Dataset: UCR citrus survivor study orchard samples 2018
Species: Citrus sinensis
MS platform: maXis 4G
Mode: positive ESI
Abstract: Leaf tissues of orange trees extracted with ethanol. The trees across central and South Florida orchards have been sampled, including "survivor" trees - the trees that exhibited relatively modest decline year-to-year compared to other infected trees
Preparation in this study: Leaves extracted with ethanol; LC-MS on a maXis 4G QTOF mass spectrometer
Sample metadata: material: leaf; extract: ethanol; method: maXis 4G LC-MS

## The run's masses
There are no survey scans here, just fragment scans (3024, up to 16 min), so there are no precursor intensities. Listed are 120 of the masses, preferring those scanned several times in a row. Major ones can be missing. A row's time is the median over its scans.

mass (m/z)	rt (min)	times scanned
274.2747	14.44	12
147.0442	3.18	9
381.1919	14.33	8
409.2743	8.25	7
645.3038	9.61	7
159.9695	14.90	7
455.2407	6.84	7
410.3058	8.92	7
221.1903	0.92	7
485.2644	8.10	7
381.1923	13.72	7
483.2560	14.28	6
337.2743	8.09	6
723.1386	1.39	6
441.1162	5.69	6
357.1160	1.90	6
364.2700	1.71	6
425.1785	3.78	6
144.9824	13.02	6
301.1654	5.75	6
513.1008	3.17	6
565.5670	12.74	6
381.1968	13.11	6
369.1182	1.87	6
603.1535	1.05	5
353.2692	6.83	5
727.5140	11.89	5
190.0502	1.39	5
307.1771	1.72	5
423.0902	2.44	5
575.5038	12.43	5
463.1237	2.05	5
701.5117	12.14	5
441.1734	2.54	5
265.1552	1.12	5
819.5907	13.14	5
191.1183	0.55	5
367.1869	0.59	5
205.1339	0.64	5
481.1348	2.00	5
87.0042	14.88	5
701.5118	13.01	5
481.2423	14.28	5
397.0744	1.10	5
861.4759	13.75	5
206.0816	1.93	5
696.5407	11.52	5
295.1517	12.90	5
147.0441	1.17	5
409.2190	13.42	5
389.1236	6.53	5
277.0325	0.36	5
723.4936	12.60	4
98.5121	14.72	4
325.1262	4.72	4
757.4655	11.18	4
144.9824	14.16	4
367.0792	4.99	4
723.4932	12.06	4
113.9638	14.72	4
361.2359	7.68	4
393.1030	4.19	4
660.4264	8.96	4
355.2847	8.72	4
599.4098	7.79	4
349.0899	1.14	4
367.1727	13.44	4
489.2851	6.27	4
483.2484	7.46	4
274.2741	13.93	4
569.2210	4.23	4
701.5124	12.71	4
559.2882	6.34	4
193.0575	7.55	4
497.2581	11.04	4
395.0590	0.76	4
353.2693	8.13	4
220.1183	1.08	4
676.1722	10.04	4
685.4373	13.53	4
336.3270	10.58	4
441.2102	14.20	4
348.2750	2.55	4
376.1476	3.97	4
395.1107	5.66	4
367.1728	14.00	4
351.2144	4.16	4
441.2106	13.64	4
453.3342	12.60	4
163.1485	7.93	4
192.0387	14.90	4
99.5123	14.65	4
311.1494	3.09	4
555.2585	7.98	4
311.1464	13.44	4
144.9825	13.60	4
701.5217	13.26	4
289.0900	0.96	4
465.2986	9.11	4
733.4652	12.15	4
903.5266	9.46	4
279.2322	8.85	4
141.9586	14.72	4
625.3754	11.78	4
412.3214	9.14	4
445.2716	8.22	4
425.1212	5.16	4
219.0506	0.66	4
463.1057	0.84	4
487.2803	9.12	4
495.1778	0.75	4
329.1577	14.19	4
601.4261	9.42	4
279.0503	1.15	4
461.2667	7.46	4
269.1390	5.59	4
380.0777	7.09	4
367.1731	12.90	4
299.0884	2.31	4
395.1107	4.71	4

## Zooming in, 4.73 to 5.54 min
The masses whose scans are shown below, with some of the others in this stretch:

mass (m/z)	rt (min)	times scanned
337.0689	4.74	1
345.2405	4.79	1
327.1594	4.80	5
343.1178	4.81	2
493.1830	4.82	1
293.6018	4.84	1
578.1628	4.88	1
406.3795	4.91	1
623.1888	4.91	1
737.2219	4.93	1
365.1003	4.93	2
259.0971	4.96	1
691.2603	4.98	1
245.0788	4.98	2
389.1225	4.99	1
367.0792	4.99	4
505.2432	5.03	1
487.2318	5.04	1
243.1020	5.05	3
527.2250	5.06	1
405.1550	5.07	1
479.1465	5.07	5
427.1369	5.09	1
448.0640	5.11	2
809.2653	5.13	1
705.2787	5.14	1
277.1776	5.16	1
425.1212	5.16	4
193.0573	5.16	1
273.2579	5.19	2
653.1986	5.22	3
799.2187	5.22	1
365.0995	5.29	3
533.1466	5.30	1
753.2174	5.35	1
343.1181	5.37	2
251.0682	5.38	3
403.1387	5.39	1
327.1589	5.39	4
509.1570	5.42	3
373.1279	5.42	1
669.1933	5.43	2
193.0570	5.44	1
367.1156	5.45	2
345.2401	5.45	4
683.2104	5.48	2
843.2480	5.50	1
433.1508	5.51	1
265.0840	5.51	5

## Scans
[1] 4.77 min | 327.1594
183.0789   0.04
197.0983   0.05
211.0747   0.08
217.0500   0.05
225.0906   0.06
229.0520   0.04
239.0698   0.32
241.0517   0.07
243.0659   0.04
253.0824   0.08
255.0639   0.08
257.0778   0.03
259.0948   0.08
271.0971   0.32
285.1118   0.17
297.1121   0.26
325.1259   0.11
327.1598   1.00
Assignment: C20H23O4+; most likely C20H22O4 as [M+H]+. No structure assigned. (p = 0.96).
Peak formulas, by exact mass:
- 211.0747 C14H11O2+ loss of C6H12O2
- 217.0500 C12H9O4+ loss of C8H14
- 225.0906 C15H13O2+ loss of C5H10O2
- 239.0698 C15H11O3+ loss of C5H12O
- 243.0659 C14H11O4+ loss of C6H12
- 271.0971 C16H15O4+ loss of C4H8
- 285.1118 C17H17O4+ loss of C3H6
- 297.1121 C18H17O4+ loss of C2H6
- 327.1598 C20H23O4+ precursor
Ranked candidates for C20H22O4 [M+H]+:
- 0.29 Dentatin, C=CC(C)(C)c1c2c(c(OC)c3ccc(=O)oc13)C=CC(C)(C)O2
- 0.17 C=CC(C)(C)c1c(OC)c2c(c3ccc(=O)oc13)OC(C)(C)C=C2
- 0.54 other

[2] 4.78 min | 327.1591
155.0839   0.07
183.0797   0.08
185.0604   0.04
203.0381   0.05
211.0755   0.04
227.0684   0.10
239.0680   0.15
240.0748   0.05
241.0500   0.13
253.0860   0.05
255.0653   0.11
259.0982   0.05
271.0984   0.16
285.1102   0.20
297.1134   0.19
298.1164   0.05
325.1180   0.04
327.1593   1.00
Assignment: Best ion formula, uncertain: C20H23O4+. A better scan would help confirm this.

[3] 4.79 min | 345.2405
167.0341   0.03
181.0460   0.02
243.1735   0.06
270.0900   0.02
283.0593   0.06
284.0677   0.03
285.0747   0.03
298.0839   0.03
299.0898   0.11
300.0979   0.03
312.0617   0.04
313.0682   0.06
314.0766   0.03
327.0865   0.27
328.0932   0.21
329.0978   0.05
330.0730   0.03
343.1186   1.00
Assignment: Composition C20H34NaO3+; not identified further. A better scan would help confirm this. Much of the strong signal is not assigned to this ion.

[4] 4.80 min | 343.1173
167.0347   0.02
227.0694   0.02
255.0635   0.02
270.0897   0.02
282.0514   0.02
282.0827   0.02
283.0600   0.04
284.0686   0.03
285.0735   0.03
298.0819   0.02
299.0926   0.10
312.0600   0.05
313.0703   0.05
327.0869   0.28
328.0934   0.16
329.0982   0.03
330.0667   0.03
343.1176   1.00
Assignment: Likely COc1cc(OC)c2c(=O)cc(-c3ccc(OC)c(OC)c3)oc2c1 or a close isomer (C19H18O6, [M+H]+). (p = 0.82).
Peak formulas, by exact mass:
- 167.0347 C8H7O4+ loss of C11H12O2
- 227.0694 C14H11O3+ loss of C5H8O3
- 283.0600 C16H11O5+ loss of C3H8O
- 284.0686 C16H12O5+•
- 313.0703 C17H13O6+ loss of C2H6
- 327.0869 C18H15O6+ loss of CH4
- 328.0934 C18H16O6+•
- 343.1176 C19H19O6+ precursor
Ranked candidates for C19H18O6 [M+H]+:
- 0.44 COc1cc(OC)c2c(=O)cc(-c3ccc(OC)c(OC)c3)oc2c1
- 0.56 other

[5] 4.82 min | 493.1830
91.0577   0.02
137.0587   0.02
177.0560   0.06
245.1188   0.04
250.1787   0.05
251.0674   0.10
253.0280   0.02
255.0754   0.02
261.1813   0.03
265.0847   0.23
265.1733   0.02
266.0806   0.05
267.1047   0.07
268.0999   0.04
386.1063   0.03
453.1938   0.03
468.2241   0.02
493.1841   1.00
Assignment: Best ion formula, uncertain: C26H30NaO8+. A better scan would help confirm this.

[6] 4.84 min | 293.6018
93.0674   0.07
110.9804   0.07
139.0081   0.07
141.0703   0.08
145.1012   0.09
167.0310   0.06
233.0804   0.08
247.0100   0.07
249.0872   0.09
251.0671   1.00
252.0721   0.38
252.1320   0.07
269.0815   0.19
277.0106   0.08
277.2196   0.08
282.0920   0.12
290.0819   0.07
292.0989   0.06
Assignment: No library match. No confident formula.

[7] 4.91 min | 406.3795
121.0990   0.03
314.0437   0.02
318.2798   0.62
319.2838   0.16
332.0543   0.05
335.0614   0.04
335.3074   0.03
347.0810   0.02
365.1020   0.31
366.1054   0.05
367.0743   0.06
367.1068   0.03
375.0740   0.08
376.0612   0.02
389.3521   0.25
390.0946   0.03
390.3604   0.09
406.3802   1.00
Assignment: Lipid FA 18:3 amide of spermidine (C25H47N3O, [M+H]+); chains and positions are not fixed. (p = 0.92).
Peak formulas, by exact mass:
- 318.2798 C21H36NO+ loss of C4H12N2
- 389.3521 C25H45N2O+ loss of NH3
- 390.3604 C25H46N2O+•
- 406.3802 C25H48N3O+ precursor

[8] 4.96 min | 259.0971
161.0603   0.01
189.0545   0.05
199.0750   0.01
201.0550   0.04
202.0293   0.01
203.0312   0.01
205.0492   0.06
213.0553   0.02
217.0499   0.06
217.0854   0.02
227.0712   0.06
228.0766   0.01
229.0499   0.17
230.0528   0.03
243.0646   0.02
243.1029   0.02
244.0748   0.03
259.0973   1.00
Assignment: C15H15O4+; most likely C15H14O4 as [M+H]+. No structure assigned. (p = 0.91).
Peak formulas, by exact mass:
- 161.0603 C10H9O2+ loss of C5H6O2
- 189.0545 C11H9O3+ loss of C4H6O
- 199.0750 C13H11O2+ loss of C2H4O2
- 201.0550 C12H9O3+ loss of C3H6O
- 205.0492 C11H9O4+ loss of C4H6
- 213.0553 C13H9O3+ loss of C2H6O
- 217.0499 C12H9O4+ loss of C3H6
- 217.0854 C13H13O3+ loss of C2H2O
- 227.0712 C14H11O3+ loss of CH4O
- 229.0499 C13H9O4+ loss of C2H6
- 243.0646 C14H11O4+ loss of CH4
- 259.0973 C15H15O4+ precursor
Ranked candidates for C15H14O4 [M+H]+:
- 0.24 Xanthoxyletin, COc1c2c(cc3oc(=O)ccc13)OC(C)(C)C=C2
- 0.07 5-Methoxyseselin, COc1cc2c(c3oc(=O)ccc13)C=CC(C)(C)O2
- 0.69 other

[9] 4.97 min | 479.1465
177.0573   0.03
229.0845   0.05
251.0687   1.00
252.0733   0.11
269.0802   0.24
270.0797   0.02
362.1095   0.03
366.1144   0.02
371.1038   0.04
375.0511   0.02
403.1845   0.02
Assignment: Composition C28H24NaO6+; not identified further. (p = 0.99).
Peak formulas, by exact mass:
- 229.0845 C12H14NaO3+
- 251.0687 C14H12NaO3+
- 269.0802 C16H13O4+

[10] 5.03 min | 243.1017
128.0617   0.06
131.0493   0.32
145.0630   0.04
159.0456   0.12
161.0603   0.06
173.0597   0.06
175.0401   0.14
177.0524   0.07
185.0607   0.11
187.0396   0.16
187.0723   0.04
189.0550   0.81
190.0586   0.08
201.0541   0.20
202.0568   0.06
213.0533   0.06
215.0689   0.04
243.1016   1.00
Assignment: Composition C15H15O3+; not identified further. (p = 1.00). Likely class: Coumarins and derivatives.
Peak formulas, by exact mass:
- 131.0493 C9H7O+ loss of C6H8O2
- 161.0603 C10H9O2+ loss of C5H6O
- 173.0597 C11H9O2+ loss of C4H6O
- 187.0396 C11H7O3+ loss of C4H8
- 189.0550 C11H9O3+ loss of C4H6
- 201.0541 C12H9O3+ loss of C3H6
- 243.1016 C15H15O3+ precursor

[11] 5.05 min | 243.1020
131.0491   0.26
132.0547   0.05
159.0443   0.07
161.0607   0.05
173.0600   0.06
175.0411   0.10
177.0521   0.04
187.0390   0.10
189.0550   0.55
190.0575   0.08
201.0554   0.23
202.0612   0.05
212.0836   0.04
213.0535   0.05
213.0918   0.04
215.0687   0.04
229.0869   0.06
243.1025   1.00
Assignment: Composition C15H15O3+; not identified further. (p = 1.00).
Peak formulas, by exact mass:
- 131.0491 C9H7O+ loss of C6H8O2
- 159.0443 C10H7O2+ loss of C5H8O
- 161.0607 C10H9O2+ loss of C5H6O
- 173.0600 C11H9O2+ loss of C4H6O
- 187.0390 C11H7O3+ loss of C4H8
- 189.0550 C11H9O3+ loss of C4H6
- 201.0554 C12H9O3+ loss of C3H6
- 213.0918 C14H13O2+ loss of CH2O
- 229.0869 C14H13O3+ loss of CH2
- 243.1025 C15H15O3+ precursor

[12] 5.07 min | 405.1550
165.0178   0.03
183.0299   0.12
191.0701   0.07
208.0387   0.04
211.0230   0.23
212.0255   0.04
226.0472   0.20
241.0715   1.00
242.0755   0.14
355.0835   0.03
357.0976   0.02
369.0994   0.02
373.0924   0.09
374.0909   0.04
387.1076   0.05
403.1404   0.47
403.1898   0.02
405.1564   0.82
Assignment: C21H25O8+; most likely C21H24O8 as [M+H]+. No structure assigned. (p = 0.97).
Peak formulas, by exact mass:
- 191.0701 C11H11O3+
- 211.0230 C9H7O6+ loss of C12H18O2
- 226.0472 C10H10O6+•
- 241.0715 C11H13O6+ loss of C10H12O2
- 405.1564 C21H25O8+ precursor
Ranked candidates for C21H24O8 [M+H]+:
- 0.41 Citromitin, COc1ccc(C2CC(=O)c3c(OC)c(OC)c(OC)c(OC)c3O2)cc1OC
- 0.05 COc1c(C)cc(C2CC(=O)c3c(OC)c(OC)c(OC)c(OC)c3O2)cc1O
- 0.05 COc1ccc(C=CC(=O)c2c(O)c(OC)c(OC)c(OC)c2OC)cc1OC
- 0.49 other

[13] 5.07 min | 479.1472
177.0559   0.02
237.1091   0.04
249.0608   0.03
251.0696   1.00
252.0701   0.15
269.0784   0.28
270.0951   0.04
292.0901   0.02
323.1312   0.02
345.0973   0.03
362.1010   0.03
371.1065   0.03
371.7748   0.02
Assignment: Composition C28H24NaO6+; not identified further. (p = 0.99). Likely class: Coumarins and derivatives.
Peak formulas, by exact mass:
- 251.0696 C16H11O3+
- 269.0784 C14H14NaO4+

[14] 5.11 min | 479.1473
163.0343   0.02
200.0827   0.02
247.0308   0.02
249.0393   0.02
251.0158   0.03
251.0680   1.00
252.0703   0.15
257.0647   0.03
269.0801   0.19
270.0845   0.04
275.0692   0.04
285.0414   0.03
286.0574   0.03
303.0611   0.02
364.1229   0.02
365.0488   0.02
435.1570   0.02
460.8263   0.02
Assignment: Composition C28H24NaO6+; not identified further. (p = 0.99).
Peak formulas, by exact mass:
- 251.0680 C14H12NaO3+
- 269.0801 C16H13O4+

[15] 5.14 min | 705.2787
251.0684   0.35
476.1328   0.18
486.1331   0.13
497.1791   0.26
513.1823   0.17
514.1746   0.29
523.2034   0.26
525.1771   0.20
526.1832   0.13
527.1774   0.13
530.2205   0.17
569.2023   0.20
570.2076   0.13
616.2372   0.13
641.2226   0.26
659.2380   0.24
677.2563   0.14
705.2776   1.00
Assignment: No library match. No confident formula. Losses from the precursor: C2H6O to 659.2380.

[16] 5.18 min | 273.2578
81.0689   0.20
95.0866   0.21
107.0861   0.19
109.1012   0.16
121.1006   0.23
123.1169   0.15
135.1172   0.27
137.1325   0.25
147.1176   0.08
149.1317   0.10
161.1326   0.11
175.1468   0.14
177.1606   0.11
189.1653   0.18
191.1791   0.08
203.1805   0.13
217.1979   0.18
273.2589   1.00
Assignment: Composition C20H33+; not identified further. (p = 1.00).
Peak formulas, by exact mass:
- 107.0861 C8H11+ loss of C12H22
- 109.1012 C8H13+ loss of C12H20
- 121.1006 C9H13+ loss of C11H20
- 123.1169 C9H15+ loss of C11H18
- 135.1172 C10H15+ loss of C10H18
- 137.1325 C10H17+ loss of C10H16
- 147.1176 C11H15+ loss of C9H18
- 149.1317 C11H17+ loss of C9H16
- 161.1326 C12H17+ loss of C8H16
- 191.1791 C14H23+ loss of C6H10
- 273.2589 C20H33+ precursor

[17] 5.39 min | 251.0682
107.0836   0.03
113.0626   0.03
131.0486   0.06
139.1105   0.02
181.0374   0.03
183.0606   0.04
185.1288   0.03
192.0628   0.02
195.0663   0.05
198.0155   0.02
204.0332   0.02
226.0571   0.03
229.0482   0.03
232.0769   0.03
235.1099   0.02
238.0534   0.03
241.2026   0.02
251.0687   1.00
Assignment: Best ion formula, uncertain: C14H12NaO3+.

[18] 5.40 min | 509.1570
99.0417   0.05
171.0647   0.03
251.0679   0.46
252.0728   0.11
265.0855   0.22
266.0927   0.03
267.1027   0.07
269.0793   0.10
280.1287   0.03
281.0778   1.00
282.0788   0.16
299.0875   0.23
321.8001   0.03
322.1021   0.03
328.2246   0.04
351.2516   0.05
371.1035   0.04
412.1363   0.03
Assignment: Likely metal adduct ion. (p = 0.57)

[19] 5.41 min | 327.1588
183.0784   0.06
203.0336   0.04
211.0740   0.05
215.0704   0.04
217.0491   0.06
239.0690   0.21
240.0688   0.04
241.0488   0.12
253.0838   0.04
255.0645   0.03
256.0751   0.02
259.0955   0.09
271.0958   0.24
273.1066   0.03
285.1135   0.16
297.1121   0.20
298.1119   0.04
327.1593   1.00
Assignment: C20H23O4+; most likely C20H22O4 as [M+H]+. No structure assigned.

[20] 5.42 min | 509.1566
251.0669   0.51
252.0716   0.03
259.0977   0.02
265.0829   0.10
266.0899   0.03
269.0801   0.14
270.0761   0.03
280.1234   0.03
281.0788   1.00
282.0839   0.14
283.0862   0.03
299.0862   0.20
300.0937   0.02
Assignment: C29H26NaO7+; most likely C29H26O7 as [M+Na]+. No structure assigned. A better scan would help confirm this. (p = 0.85).
Peak formulas, by exact mass:
- 251.0669 C14H12NaO3+
- 265.0829 C15H14NaO3+
- 269.0801 C16H13O4+
- 281.0788 C15H14NaO4+

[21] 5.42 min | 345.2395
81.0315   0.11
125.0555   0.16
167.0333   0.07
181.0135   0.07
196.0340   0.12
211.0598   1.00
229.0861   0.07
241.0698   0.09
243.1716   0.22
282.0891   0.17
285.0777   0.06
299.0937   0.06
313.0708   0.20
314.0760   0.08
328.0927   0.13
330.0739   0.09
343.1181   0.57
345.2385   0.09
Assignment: Composition C20H34NaO3+; not identified further. A better scan would help confirm this. Much of the strong signal is not assigned to this ion.

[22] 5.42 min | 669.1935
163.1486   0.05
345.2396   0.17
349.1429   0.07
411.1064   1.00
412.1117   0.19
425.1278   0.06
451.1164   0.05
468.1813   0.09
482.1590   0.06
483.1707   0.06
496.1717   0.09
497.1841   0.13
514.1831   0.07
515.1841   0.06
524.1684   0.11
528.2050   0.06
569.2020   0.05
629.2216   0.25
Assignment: Best ion formula, uncertain: C34H33N6O5S2+. A better scan would help confirm this. (p = 0.68).
Peak formulas, by exact mass:
- 163.1486 C12H19+
- 349.1429 C22H21O4+
- 569.2020 C32H33N4O2S2+ loss of C2N2O3

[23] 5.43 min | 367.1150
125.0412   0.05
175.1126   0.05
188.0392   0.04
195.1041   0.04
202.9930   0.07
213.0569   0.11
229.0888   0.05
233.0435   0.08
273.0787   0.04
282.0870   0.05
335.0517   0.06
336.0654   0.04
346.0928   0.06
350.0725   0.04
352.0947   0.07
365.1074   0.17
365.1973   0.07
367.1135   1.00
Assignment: Best ion formula, uncertain: C19H20NaO6+. A better scan would help confirm this.

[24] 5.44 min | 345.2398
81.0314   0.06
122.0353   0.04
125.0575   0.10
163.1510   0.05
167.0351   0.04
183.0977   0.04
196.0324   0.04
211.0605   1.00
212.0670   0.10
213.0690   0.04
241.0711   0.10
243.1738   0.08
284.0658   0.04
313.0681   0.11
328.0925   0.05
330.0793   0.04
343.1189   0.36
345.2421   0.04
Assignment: Composition C20H34NaO3+; not identified further. A better scan would help confirm this. Much of the strong signal is not assigned to this ion.

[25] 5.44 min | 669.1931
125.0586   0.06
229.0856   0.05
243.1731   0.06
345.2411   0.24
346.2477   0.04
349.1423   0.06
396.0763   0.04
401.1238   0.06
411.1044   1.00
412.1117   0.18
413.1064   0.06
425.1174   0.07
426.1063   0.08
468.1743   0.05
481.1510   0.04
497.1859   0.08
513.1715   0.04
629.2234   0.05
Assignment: Best ion formula, uncertain: C34H33N6O5S2+. A better scan would help confirm this. (p = 0.71)

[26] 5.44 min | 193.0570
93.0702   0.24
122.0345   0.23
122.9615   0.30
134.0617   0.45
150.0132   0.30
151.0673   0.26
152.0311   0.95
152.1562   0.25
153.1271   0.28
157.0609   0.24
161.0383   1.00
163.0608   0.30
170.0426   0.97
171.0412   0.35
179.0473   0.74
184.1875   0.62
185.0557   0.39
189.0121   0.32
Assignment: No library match. No confident formula. Fragments with one fitting formula: 157.0609 C6H9N2O3+.

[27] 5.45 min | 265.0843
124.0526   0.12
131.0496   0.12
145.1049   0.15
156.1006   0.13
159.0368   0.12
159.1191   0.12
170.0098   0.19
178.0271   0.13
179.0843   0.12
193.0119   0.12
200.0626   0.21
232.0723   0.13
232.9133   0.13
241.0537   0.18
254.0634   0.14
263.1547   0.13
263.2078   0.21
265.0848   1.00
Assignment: Composition C15H14NaO3+; not identified further. This ion alone may not settle the call. Much of the strong signal is not assigned to this ion.

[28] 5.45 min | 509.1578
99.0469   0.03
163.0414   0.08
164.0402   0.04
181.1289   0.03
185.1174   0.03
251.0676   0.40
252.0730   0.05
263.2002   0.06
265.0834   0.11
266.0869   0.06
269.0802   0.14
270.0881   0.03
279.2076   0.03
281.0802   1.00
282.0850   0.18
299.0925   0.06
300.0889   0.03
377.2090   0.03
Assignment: C29H26NaO7+; most likely C29H26O7 as [M+Na]+. No structure assigned. A better scan would help confirm this. (p = 0.86).
Peak formulas, by exact mass:
- 251.0676 C14H12NaO3+
- 265.0834 C15H14NaO3+
- 269.0802 C16H13O4+
- 281.0802 C17H13O4+
- 299.0925 C17H15O5+

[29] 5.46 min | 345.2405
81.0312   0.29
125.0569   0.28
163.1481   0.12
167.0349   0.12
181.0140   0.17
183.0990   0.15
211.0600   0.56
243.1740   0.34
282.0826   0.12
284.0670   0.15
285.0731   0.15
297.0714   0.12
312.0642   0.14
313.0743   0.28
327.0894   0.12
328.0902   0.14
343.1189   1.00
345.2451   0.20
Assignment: Composition C20H34NaO3+; not identified further. A better scan would help confirm this. Much of the strong signal is not assigned to this ion.

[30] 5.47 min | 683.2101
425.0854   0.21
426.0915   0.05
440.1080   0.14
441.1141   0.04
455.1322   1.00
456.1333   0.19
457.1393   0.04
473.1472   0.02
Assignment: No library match. No confident formula.

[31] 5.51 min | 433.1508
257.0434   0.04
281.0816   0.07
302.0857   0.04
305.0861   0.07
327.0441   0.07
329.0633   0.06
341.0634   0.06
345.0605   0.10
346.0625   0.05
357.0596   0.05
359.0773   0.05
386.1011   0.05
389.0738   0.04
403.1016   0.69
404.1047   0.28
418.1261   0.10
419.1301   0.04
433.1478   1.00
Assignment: Composition C22H25O9+; not identified further. (p = 0.97).
Peak formulas, by exact mass:
- 281.0816 C17H13O4+ loss of C5H12O5
- 305.0861 C12H17O9+ loss of C10H8
- 345.0605 C17H13O8+ loss of C5H12O
- 359.0773 C18H15O8+ loss of C4H10O
- 403.1016 C20H19O9+ loss of C2H6
- 418.1261 C21H22O9+•
- 433.1478 C22H25O9+ precursor

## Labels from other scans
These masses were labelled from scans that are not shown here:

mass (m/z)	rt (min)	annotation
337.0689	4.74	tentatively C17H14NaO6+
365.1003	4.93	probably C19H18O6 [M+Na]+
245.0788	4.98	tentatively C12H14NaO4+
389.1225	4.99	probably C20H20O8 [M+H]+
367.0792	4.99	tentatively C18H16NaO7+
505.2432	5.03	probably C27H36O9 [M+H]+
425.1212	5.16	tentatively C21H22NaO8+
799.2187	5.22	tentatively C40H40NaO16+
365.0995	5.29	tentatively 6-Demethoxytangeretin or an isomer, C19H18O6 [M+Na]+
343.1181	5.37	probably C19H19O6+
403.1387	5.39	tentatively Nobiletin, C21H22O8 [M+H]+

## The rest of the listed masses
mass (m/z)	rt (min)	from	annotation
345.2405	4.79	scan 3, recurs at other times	probably C20H34NaO3+ (the spectrum may be mixed) (perhaps background, or a peak's tail)
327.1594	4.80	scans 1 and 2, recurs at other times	probably C20H22O4 [M+H]+ (perhaps background, or a peak's tail)
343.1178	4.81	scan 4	likely COc1cc(OC)c2c(=O)cc(-c3ccc(OC)c(OC)c3)oc2c1 or an isomer, C19H18O6 [M+H]+
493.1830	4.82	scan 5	tentatively C26H30NaO8+
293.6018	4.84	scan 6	unknown
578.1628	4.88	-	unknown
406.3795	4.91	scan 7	FA 18:3 amide of spermidine, C25H47N3O [M+H]+
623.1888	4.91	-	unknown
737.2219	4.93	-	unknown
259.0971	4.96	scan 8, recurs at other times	probably C15H14O4 [M+H]+ (perhaps background, or a peak's tail)
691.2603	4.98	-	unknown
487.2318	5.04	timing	probably [M+H-H2O]+ of the molecule that gives 505.2432 (C27H36O9)
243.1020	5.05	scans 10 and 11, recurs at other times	C15H15O3+ (perhaps background, or a peak's tail)
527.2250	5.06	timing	probably [M+Na]+ of the molecule that gives 505.2432 (C27H36O9)
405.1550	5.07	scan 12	probably C21H24O8 [M+H]+
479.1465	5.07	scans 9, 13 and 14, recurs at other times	C28H24NaO6+ (perhaps background, or a peak's tail)
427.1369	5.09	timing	probably [M+Na]+ of the molecule that gives 405.1550 (C21H24O8)
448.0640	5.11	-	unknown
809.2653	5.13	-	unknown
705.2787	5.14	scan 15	unknown
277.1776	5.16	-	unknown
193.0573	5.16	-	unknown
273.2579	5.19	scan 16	C20H33+
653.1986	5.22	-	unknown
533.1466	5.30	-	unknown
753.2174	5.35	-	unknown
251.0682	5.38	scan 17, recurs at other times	tentatively C14H12NaO3+ (perhaps background, or a peak's tail)
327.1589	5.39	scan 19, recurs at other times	probably C20H22O4 [M+H]+ (perhaps background, or a peak's tail)
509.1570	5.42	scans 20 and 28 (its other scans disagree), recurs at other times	probably C29H26O7 [M+Na]+ (perhaps background, or a peak's tail)
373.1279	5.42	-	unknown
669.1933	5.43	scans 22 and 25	tentatively C34H33N6O5S2+
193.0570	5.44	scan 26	unknown
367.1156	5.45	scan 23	tentatively C19H20NaO6+
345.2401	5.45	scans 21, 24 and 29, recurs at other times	probably C20H34NaO3+ (the spectrum may be mixed) (perhaps background, or a peak's tail)
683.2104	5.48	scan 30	unknown
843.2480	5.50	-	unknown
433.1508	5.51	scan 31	C22H25O9+
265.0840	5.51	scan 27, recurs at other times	probably C15H14NaO3+ (the spectrum may be mixed) (perhaps background, or a peak's tail)

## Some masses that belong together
- At 5.03 min, 3 masses probably come from one molecule, C27H36O9: 505.2432 [M+H]+, 527.2250 [M+Na]+ and 487.2318 [M+H-H2O]+.
- At 5.07 min, 2 masses probably come from one molecule, C21H24O8: 405.1550 [M+H]+ and 427.1369 [M+Na]+.